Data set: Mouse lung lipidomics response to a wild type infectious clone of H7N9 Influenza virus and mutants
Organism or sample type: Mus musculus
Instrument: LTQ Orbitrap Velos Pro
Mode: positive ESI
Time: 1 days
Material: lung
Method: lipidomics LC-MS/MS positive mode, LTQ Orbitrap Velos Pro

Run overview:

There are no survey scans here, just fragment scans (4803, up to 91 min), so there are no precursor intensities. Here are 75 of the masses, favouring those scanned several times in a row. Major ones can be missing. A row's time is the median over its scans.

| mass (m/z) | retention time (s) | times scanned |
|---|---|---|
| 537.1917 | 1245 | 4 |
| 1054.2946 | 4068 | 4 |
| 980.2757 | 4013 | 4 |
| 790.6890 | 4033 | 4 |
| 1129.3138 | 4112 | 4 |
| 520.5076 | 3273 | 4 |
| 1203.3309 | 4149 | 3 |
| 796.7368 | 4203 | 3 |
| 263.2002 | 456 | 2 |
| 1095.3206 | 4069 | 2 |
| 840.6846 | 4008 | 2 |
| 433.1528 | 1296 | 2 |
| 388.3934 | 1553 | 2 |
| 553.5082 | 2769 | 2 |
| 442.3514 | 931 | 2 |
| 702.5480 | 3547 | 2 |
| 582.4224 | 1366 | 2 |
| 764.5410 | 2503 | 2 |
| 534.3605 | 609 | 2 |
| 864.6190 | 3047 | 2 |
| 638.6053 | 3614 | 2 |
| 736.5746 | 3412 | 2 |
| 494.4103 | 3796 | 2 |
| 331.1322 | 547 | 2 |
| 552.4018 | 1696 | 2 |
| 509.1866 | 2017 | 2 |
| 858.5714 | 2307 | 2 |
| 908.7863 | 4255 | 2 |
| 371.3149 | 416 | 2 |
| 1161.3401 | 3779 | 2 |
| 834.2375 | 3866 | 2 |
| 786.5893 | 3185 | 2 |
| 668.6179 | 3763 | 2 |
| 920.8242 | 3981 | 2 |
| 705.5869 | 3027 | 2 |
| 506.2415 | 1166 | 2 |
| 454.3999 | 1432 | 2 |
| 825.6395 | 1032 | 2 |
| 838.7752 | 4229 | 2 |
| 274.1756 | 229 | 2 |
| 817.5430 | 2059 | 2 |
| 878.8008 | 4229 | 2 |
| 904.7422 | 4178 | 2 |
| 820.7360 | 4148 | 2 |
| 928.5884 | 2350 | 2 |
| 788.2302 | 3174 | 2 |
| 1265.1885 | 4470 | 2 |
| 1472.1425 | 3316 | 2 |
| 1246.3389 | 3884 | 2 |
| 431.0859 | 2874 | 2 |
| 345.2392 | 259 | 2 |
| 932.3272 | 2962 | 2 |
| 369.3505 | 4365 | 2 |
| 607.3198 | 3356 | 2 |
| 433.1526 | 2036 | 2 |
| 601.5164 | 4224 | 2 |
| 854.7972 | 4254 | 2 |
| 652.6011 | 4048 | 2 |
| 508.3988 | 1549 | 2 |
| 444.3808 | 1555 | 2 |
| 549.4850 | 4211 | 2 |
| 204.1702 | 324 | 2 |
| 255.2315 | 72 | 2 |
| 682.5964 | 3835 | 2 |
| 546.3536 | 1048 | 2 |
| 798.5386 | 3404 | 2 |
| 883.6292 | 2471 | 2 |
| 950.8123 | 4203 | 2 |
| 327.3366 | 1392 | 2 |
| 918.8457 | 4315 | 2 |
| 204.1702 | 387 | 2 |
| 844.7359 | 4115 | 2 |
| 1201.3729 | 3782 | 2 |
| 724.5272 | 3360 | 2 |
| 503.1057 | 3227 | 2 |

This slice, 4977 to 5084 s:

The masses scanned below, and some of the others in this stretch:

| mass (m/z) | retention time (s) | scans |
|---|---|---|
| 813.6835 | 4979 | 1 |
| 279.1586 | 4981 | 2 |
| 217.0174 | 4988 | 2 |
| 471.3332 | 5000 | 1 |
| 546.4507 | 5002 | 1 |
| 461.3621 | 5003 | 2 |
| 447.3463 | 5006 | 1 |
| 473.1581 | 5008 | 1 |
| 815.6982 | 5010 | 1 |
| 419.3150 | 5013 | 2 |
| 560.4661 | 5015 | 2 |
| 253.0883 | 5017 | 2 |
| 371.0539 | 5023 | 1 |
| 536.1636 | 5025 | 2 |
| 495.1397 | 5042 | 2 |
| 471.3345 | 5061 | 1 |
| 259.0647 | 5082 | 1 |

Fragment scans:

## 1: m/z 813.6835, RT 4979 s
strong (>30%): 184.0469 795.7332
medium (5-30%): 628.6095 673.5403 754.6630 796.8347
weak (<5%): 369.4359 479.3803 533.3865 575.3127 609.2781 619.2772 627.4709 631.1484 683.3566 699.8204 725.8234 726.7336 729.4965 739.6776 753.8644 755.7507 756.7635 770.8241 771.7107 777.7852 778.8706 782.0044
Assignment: Ion formula probably C47H94N2O6P+. A better scan would help confirm this.

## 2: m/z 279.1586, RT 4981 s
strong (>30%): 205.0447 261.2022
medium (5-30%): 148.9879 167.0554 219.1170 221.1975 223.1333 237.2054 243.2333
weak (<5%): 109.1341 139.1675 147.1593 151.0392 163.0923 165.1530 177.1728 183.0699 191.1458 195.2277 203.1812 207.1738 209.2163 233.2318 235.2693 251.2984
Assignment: Composition C16H23O4+; not identified further. A better scan would help confirm this. Much of the strong signal is not assigned to this ion.

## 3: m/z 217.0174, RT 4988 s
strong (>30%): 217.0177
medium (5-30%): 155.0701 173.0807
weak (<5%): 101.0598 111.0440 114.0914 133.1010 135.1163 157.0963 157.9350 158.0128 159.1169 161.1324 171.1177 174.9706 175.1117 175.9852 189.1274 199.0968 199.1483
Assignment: Neutral losses: C3H6 to 174.9706. By mass alone: 111.0440 C6H7O2+.

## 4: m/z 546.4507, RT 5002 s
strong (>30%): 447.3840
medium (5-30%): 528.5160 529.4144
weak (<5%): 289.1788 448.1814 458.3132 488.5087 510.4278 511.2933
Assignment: Ion formula probably C34H60NO4+. A better scan would help confirm this. Confidence 0.74.
Peaks:
  447.3840 = C29H51O3+ (C5H9NO lost)

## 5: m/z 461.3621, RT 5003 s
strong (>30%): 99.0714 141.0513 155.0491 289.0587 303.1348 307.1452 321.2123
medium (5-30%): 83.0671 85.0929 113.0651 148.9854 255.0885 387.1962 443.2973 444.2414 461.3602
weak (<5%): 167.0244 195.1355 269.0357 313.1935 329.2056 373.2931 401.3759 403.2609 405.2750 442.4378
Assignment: Ion formula probably C29H49O4+. A better scan would help confirm this. Much of the strong signal is not assigned to this ion.

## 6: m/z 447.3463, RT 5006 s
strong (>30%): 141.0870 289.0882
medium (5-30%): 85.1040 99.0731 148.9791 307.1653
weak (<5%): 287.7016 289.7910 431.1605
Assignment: Ion formula probably C28H47O4+. A better scan would help confirm this. Much of the strong signal is not assigned to this ion.

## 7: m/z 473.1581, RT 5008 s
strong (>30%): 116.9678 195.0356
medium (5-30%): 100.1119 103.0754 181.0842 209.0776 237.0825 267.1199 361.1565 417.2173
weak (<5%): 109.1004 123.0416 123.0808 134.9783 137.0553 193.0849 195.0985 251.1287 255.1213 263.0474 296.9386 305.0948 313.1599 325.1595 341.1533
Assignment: By mass alone: 103.0754 C5H11O2+, 100.1119 C6H14N+.

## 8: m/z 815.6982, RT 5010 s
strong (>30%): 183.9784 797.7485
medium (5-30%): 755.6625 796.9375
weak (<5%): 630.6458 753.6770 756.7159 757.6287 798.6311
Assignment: Ion formula probably C47H96N2O6P+.

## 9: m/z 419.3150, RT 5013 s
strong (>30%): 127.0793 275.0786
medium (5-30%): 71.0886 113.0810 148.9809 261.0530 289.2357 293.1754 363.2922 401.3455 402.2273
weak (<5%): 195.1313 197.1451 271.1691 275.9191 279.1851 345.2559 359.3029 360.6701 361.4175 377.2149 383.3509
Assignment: Ion formula probably C26H43O4+. A better scan would help confirm this. Much of the strong signal is not assigned to this ion.

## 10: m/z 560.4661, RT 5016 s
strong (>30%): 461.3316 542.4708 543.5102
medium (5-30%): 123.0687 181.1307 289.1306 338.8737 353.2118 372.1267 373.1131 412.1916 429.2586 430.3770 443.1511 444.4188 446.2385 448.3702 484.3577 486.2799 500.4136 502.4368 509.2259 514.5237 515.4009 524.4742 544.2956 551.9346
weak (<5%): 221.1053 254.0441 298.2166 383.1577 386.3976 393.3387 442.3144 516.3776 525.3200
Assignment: Ion formula probably C35H62NO4+. A better scan would help confirm this.

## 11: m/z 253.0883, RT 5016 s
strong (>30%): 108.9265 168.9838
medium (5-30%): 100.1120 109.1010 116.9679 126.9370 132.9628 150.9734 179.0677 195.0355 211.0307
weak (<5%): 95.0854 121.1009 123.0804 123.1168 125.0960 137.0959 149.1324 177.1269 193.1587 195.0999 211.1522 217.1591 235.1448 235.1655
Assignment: By mass alone: 109.1010 C8H13+.

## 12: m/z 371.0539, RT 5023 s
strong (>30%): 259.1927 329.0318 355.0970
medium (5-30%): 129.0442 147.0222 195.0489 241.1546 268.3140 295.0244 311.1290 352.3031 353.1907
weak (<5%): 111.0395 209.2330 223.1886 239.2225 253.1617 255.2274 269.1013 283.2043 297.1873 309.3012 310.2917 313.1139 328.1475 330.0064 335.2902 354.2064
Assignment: Reads as metal adduct ion. A better scan would help confirm this. Confidence 0.74.

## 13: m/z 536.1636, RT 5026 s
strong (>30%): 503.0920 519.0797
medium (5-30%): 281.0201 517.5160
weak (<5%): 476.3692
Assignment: Reads as siloxane background ion. A better scan would help confirm this. Confidence 0.93.

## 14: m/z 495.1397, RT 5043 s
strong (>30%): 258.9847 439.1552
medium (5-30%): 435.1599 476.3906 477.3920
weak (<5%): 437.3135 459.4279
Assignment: Formula candidates: C20H28N2NaO9S+, score 0.08.

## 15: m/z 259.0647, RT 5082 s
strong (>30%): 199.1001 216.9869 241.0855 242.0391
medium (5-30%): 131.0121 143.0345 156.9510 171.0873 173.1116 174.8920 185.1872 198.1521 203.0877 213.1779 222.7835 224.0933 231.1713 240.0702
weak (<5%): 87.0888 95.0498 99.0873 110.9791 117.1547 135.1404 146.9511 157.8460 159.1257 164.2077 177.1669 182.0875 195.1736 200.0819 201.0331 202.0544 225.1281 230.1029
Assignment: Neutral losses: NH3 to 242.0391.

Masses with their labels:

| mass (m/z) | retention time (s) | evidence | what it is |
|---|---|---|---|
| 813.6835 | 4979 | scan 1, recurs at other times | tentatively C47H94N2O6P+ (perhaps background, or a peak's tail) |
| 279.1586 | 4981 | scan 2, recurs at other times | probably C16H23O4+ (the spectrum may be mixed) (perhaps background, or a peak's tail) |
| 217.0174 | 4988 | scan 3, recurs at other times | unassigned (perhaps background, or a peak's tail) |
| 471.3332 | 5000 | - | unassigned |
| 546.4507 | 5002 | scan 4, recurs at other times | tentatively C34H60NO4+ (perhaps background, or a peak's tail) |
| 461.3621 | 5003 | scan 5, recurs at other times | tentatively C29H49O4+ (the spectrum may be mixed) (perhaps background, or a peak's tail) |
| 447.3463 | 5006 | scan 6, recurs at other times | tentatively C28H47O4+ (the spectrum may be mixed) (perhaps background, or a peak's tail) |
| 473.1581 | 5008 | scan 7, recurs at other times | unassigned (perhaps background, or a peak's tail) |
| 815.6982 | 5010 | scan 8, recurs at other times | tentatively C47H96N2O6P+ (perhaps background, or a peak's tail) |
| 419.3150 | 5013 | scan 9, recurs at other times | tentatively C26H43O4+ (the spectrum may be mixed) (perhaps background, or a peak's tail) |
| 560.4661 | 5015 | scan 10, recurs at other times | tentatively C35H62NO4+ (perhaps background, or a peak's tail) |
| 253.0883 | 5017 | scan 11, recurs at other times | unassigned (perhaps background, or a peak's tail) |
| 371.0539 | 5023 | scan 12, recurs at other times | probably a metal adduct ion (perhaps background, or a peak's tail) |
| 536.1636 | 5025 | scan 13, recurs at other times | probably a siloxane background ion (perhaps background, or a peak's tail) |
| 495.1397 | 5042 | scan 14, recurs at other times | unassigned (perhaps background, or a peak's tail) |
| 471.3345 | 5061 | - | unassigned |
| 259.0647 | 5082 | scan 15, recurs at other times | unassigned (perhaps background, or a peak's tail) |